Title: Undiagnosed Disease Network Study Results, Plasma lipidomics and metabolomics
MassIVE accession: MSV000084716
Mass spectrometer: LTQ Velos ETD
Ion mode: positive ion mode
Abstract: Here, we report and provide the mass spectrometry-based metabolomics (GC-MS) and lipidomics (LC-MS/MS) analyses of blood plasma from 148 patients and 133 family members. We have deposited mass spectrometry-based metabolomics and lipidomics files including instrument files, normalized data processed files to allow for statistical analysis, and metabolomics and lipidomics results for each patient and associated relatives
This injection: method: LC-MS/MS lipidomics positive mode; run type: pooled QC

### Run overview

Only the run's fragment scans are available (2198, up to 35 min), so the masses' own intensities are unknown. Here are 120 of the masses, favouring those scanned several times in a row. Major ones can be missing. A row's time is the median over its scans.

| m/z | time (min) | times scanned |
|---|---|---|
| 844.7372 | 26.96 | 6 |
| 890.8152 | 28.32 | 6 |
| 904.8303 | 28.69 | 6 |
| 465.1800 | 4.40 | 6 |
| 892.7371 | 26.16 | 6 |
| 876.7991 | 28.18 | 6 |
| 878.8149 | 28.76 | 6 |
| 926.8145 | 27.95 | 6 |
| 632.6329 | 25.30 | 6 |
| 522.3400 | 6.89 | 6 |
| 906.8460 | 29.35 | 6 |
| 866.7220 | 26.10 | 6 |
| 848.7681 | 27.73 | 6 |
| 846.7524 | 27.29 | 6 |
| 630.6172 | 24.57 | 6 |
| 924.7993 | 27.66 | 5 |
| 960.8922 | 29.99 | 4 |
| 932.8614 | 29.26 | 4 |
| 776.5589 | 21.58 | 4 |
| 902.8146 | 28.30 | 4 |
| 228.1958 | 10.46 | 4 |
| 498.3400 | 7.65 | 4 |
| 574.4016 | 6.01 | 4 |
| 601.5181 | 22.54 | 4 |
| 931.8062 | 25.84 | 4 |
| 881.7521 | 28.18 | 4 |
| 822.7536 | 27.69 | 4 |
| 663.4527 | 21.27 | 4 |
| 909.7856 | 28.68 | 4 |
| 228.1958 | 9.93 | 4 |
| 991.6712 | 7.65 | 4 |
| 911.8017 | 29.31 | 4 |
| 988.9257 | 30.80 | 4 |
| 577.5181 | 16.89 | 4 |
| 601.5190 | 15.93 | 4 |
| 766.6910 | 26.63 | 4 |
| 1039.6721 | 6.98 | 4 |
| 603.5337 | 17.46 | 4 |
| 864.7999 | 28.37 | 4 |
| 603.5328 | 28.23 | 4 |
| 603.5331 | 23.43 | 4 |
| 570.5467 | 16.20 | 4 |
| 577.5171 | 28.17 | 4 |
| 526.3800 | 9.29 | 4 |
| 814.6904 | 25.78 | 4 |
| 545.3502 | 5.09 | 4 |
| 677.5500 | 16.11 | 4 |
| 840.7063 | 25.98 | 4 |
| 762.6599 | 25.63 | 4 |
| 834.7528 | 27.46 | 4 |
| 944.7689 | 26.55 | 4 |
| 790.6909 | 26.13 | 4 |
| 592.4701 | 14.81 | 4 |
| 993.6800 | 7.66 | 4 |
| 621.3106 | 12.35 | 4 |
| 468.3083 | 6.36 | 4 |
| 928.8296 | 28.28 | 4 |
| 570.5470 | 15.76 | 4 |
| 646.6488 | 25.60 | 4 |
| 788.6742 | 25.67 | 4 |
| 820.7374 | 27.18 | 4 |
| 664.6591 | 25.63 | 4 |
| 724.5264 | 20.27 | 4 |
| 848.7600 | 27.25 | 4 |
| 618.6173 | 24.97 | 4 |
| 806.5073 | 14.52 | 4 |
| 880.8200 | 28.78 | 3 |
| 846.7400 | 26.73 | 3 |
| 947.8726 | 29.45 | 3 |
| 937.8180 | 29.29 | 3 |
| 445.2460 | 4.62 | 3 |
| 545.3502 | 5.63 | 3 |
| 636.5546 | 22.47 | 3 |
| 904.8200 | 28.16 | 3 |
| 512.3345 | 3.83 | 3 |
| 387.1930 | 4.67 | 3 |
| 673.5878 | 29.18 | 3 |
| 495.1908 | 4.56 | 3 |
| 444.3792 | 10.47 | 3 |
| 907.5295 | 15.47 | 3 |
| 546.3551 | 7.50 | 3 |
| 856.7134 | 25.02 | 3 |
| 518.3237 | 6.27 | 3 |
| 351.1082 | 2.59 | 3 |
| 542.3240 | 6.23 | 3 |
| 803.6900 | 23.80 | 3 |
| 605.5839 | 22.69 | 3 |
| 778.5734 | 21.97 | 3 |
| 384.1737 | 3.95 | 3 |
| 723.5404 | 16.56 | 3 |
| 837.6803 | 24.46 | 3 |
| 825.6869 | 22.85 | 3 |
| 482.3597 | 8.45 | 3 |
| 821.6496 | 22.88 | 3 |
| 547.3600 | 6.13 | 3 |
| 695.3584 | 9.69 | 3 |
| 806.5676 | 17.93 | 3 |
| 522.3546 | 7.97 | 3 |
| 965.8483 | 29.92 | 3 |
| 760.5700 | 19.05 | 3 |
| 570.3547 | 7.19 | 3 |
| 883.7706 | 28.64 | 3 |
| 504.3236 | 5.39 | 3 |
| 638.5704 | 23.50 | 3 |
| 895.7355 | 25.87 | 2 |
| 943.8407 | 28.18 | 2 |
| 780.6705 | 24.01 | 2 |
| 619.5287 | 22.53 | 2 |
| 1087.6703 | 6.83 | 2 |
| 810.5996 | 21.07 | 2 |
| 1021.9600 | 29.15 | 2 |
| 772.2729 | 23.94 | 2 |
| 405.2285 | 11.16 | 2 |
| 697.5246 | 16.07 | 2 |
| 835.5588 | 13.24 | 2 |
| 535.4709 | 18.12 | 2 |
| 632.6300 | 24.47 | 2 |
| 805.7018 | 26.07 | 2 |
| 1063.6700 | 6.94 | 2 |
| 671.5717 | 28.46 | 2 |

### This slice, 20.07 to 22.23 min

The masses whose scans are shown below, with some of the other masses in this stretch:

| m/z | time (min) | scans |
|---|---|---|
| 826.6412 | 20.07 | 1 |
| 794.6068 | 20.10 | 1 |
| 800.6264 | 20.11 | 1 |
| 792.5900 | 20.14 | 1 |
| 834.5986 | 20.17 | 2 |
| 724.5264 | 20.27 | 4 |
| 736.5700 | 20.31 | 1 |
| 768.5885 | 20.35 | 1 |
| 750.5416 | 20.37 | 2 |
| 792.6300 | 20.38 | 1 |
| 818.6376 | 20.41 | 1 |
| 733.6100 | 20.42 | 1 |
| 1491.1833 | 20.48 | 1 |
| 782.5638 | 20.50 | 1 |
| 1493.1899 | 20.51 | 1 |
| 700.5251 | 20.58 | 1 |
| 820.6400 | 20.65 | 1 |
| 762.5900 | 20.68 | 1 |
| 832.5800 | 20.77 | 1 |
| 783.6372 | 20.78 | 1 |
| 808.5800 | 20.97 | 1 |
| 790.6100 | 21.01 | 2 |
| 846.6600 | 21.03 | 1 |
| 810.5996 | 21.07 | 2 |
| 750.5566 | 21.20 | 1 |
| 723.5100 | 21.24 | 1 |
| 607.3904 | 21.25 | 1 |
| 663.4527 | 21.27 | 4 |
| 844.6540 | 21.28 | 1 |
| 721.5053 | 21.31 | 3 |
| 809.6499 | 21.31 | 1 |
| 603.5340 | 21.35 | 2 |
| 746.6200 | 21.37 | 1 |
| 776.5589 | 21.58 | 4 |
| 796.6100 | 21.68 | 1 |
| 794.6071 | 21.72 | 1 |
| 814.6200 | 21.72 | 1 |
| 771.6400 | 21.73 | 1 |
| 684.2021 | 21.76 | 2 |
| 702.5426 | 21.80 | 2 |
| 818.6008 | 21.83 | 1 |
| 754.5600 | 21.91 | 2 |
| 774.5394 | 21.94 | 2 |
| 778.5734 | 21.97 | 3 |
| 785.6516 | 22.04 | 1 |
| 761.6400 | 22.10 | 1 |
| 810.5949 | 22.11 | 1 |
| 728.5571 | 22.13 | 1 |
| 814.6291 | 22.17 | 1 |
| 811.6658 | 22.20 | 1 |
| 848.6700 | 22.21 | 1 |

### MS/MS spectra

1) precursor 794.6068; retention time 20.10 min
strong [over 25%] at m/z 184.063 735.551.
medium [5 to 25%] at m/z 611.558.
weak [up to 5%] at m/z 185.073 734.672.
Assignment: Best ion formula, uncertain: C46H85NO7P+. This scan alone may not settle the call.

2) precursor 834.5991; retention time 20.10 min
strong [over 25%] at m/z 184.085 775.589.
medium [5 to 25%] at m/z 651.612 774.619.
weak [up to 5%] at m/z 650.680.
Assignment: Best ion formula, uncertain: C48H85NO8P+.

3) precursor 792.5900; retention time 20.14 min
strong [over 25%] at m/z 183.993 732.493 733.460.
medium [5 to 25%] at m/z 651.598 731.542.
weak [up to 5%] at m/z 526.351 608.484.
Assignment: Best ion formula, uncertain: C46H83NO7P+. Much of the strong signal is not assigned to this ion.

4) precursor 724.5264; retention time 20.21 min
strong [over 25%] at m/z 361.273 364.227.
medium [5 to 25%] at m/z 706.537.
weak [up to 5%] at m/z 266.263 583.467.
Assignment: Best ion formula, uncertain: C41H75NO7P+. Class: Glycerophospholipids. This scan alone may not settle the call.
Assigned peaks:
  361.273: C23H37O3+
  364.227: C24H30NO2+

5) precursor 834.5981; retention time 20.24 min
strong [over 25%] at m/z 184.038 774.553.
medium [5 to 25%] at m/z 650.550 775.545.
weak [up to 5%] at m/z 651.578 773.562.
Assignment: Likely formula C48H84NO8P ([M+H]+, ion C48H85NO8P+). Class: Glycerophospholipids. This scan alone may not settle the call.
Assigned peaks:
  184.038: C4H11NO5P+
  774.553: C46H79O7P+•

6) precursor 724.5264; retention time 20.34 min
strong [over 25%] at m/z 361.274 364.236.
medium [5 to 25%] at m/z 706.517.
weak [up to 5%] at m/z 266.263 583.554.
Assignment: Best ion formula, uncertain: C41H75NO7P+. Class: Glycerophospholipids.
Assigned peaks:
  361.274: C23H37O3+
  706.517: C41H73NO6P+

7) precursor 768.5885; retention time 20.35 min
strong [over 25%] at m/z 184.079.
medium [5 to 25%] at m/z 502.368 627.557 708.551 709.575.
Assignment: Best ion formula, uncertain: C44H83NO7P+. Much of the strong signal is not assigned to this ion.

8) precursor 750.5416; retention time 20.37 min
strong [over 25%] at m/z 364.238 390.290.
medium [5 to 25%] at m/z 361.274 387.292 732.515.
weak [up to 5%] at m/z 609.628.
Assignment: Best ion formula, uncertain: C43H77NO7P+.
Assigned peaks:
  361.274: C23H37O3+
  387.292: C28H37N+•

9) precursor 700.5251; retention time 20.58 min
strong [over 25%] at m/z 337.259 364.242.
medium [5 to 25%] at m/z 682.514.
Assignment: Best ion formula, uncertain: C39H75NO7P+. Class: Glycerophospholipids. This scan alone may not settle the call.
Assigned peaks:
  682.514: C39H73NO6P+

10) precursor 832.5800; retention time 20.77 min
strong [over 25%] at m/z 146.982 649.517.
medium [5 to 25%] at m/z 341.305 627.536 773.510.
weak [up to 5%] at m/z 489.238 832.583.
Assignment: A weak lead: PC 38:4, C46H84NO8P, [M+Na]+.
Assigned peaks:
  146.982: C2H5NaO4P+
  341.305: C21H41O3+
  489.238: C25H39NaO6P+
  627.536: C41H71O4+
  773.510: C43H75NaO8P+
  832.583: C46H84NNaO8P+ (precursor)

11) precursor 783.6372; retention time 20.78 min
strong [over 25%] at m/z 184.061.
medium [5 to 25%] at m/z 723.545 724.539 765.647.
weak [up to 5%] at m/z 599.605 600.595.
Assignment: Best ion formula, uncertain: C45H88N2O6P+. This scan alone may not settle the call.

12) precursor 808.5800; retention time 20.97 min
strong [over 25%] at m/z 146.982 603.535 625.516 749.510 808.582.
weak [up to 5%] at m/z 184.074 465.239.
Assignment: Best ion formula, uncertain: C44H84NNaO8P+. Class: Glycerophospholipids.
Assigned peaks:
  146.982: C2H5NaO4P+
  749.510: C41H75NaO8P+
  808.582: C44H84NNaO8P+ (precursor)

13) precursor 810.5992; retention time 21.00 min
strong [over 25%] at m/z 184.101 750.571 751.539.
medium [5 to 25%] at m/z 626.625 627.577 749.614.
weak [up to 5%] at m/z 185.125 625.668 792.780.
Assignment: Best ion formula, uncertain: C46H85NO8P+. Much of the strong signal is not assigned to this ion.

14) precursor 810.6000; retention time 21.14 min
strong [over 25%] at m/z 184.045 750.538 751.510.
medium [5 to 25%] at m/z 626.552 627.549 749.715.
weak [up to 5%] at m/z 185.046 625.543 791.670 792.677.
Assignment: The ion is C46H85NO8P+.

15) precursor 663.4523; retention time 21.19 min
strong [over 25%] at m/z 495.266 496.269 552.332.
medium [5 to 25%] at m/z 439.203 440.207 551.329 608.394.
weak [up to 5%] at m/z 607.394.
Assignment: [M+H]+ of C42H63O4P, probably Tris(2,4-di-tert-butylphenyl)phosphate, CC(C)(C)c1ccc(OP(=O)(Oc2ccc(C(C)(C)C)cc2C(C)(C)C)Oc2ccc(C(C)(C)C)cc2C(C)(C)C)c(C(C)(C)C)c1.

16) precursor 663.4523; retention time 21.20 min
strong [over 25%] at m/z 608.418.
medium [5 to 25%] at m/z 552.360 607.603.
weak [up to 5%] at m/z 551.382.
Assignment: The ion is C42H64O4P+. This scan alone may not settle the call.

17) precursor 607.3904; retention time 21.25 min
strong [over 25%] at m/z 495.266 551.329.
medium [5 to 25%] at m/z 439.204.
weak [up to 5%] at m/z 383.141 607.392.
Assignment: Likely formula C38H55O4P ([M+H]+, ion C38H56O4P+). Class: Organic phosphoric acids and derivatives.
Assigned peaks:
  439.204: C26H32O4P+
  495.266: C30H40O4P+
  551.329: C34H48O4P+
  607.392: C38H56O4P+ (precursor)
Possible structures for C38H55O4P [M+H]+ (probability):
  16% CC(C)(C)c1ccc(OP(=O)(Oc2ccc(C(C)(C)C)cc2C(C)(C)C)Oc2ccc(C(C)(C)C)cc2C(C)(C)C)cc1 (in silico)
  4% (2-tert-butylphenyl) bis(2,4-ditert-butylphenyl) phosphate, CC(C)(C)c1ccc(OP(=O)(Oc2ccccc2C(C)(C)C)Oc2ccc(C(C)(C)C)cc2C(C)(C)C)c(C(C)(C)C)c1
  80% none of these

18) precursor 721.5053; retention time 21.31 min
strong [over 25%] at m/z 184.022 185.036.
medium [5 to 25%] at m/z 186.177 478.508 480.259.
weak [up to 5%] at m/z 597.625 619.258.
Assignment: Best ion formula, uncertain: C38H73O12+. This scan alone may not settle the call.

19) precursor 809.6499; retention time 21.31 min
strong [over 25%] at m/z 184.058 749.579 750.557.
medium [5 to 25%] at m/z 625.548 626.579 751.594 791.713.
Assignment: Best ion formula, uncertain: C47H90N2O6P+. This scan alone may not settle the call. Much of the strong signal is not assigned to this ion.

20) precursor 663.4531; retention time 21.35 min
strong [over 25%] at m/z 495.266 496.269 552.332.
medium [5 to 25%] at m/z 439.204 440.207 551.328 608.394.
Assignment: [M+H]+ of C42H63O4P, probably Tris(2,4-di-tert-butylphenyl)phosphate, CC(C)(C)c1ccc(OP(=O)(Oc2ccc(C(C)(C)C)cc2C(C)(C)C)Oc2ccc(C(C)(C)C)cc2C(C)(C)C)c(C(C)(C)C)c1.

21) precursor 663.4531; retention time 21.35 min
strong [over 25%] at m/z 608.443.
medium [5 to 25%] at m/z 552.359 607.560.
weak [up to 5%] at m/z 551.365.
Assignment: The ion is C42H64O4P+. This scan alone may not settle the call. Much of the strong signal is not assigned to this ion.

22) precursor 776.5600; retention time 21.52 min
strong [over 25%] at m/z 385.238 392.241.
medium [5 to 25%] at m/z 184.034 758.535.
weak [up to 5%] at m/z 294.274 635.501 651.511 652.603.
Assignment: Best ion formula, uncertain: C45H79NO7P+.

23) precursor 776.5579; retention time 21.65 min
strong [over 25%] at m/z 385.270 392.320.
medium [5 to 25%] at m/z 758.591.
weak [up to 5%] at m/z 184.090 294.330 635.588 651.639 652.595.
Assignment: Best ion formula, uncertain: C45H79NO7P+. Class: Glycerophospholipids.
Assigned peaks:
  385.270: C18H42O6P+

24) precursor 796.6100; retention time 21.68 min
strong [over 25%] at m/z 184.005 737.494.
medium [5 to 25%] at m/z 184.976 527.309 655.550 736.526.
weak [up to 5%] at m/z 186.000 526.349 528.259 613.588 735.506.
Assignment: Best ion formula, uncertain: C46H85NO7P+. The selected precursor is its M+2 isotope peak.

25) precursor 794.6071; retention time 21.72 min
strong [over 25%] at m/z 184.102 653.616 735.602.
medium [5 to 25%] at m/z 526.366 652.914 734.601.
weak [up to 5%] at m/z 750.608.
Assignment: Best ion formula, uncertain: C46H85NO7P+. This scan alone may not settle the call.
Assigned peaks:
  526.366: C29H53NO5P+

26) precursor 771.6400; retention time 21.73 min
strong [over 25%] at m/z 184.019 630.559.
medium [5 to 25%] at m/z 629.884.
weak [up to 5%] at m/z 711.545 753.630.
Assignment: Best ion formula, uncertain: C44H88N2O6P+. This scan alone may not settle the call.
Assigned peaks:
  630.559: C37H77NO4P+

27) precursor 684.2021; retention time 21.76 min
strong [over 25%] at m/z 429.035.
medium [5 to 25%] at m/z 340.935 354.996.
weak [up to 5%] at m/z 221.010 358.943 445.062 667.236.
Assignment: Likely siloxane background ion. This scan alone may not settle the call.

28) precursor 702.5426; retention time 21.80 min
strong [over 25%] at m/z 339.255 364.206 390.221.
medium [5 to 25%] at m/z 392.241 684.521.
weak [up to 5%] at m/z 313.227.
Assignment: The ion is C39H77NO7P+. This scan alone may not settle the call.

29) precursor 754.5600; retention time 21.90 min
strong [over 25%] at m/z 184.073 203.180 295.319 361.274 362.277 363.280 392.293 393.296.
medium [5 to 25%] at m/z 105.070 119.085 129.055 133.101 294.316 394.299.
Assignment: Low-mass fragments fit 133.101 C10H13+, 129.055 C6H9O3+, 119.085 C9H11+, 105.070 C8H9+. No formula scored well. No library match.

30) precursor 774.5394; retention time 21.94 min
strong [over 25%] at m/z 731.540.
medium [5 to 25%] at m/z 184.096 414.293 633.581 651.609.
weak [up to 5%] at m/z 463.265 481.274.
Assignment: Best ion formula, uncertain: C43H78NNaO7P+. This scan alone may not settle the call.

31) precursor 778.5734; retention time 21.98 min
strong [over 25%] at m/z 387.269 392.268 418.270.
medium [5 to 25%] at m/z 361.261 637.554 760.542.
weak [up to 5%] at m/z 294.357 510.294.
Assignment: Likely formula C45H80NO7P ([M+H]+, ion C45H81NO7P+). This scan alone may not settle the call.
Assigned peaks:
  387.269: C28H35O+
  418.270: C21H41NO5P+
  637.554: C43H73O3+
  760.542: C45H77O7P+•

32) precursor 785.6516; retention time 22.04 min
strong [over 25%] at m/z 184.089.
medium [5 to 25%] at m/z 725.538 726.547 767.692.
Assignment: Likely the lipid SM 40:2;O2 (C45H89N2O6P, [M+H]+).

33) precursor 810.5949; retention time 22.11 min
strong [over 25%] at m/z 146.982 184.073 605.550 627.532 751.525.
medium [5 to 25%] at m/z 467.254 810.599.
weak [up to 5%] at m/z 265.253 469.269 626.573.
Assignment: Best ion formula, uncertain: C44H86NNaO8P+. This scan alone may not settle the call.
Assigned peaks:
  146.982: C2H5NaO4P+
  467.254: C23H41NaO6P+
  751.525: C41H77NaO8P+
  810.599: C44H86NNaO8P+ (precursor)

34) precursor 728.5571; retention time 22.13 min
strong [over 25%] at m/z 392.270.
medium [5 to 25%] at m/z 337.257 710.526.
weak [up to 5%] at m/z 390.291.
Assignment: The ion is C41H79NO7P+. This scan alone may not settle the call.
Assigned peaks:
  710.526: C41H75O7P+•

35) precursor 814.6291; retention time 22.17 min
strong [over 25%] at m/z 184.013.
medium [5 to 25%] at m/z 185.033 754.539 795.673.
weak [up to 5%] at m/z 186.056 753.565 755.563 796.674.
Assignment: Best ion formula, uncertain: C46H89NO8P+.
Assigned peaks:
  186.056: C11H8NO2+

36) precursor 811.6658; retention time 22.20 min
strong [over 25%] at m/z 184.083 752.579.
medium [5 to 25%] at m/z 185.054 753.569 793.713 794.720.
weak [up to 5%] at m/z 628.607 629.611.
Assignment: Likely the lipid SM 42:3;O2 (C47H91N2O6P, [M+H]+). This scan alone may not settle the call.
Assigned peaks:
  184.083: C8H12N2O3+•

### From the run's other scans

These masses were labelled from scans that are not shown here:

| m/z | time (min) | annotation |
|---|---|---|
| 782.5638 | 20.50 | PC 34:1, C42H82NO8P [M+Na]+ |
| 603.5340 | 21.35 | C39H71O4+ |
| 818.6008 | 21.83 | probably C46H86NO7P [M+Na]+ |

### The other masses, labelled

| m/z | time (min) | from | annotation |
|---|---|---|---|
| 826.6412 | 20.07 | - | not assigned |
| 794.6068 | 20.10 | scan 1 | tentatively C46H85NO7P+ |
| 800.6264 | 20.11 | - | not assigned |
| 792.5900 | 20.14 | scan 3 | tentatively C46H83NO7P+ (the spectrum may be mixed) |
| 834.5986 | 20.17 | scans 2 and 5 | probably C48H84NO8P [M+H]+ |
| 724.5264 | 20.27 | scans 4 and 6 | tentatively C41H75NO7P+ |
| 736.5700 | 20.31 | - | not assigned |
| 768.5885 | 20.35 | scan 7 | tentatively C44H83NO7P+ (the spectrum may be mixed) |
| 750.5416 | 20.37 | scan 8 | tentatively C43H77NO7P+ |
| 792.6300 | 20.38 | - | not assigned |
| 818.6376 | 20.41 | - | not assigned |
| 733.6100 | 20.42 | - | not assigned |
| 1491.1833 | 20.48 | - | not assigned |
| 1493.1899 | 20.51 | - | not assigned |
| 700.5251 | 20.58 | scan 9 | tentatively C39H75NO7P+ |
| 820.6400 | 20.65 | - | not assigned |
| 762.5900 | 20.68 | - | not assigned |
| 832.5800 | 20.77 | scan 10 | tentatively PC 38:4, C46H84NO8P [M+Na]+ |
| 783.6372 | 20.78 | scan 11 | tentatively C45H88N2O6P+ |
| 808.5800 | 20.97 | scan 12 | tentatively C44H84NNaO8P+ |
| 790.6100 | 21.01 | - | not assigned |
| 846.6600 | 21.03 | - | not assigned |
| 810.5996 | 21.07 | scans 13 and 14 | tentatively C46H85NO8P+ (the spectrum may be mixed) |
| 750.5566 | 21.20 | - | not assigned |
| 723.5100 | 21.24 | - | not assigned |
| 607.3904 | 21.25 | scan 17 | probably C38H55O4P [M+H]+ |
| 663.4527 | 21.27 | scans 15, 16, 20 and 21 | likely Tris(2,4-di-tert-butylphenyl)phosphate, C42H63O4P [M+H]+, usually a lab contaminant |
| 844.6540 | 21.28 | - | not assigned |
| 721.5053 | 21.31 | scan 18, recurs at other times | tentatively C38H73O12+ (perhaps background, or a peak's tail) |
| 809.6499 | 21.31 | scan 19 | tentatively C47H90N2O6P+ (the spectrum may be mixed) |
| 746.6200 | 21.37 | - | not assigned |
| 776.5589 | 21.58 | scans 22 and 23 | tentatively C45H79NO7P+ |
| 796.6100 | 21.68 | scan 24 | perhaps an isotope peak of C46H85NO7P+ |
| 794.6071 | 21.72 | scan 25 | tentatively C46H85NO7P+ |
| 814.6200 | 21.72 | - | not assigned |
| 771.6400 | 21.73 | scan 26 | tentatively C44H88N2O6P+ |
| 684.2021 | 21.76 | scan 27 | probably a siloxane background ion |
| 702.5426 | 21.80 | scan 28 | probably C39H77NO7P+ |
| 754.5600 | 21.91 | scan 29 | not assigned |
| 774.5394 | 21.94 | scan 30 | tentatively C43H78NNaO7P+ |
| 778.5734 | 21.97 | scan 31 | probably C45H80NO7P [M+H]+ |
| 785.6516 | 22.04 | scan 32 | likely SM 40:2;O2, C45H89N2O6P [M+H]+ |
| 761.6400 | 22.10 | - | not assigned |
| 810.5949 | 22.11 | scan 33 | tentatively C44H86NNaO8P+ |
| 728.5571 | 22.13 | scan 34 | probably C41H79NO7P+ |
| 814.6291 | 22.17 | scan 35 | tentatively C46H89NO8P+ |
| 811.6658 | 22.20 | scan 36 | likely SM 42:3;O2, C47H91N2O6P [M+H]+ |
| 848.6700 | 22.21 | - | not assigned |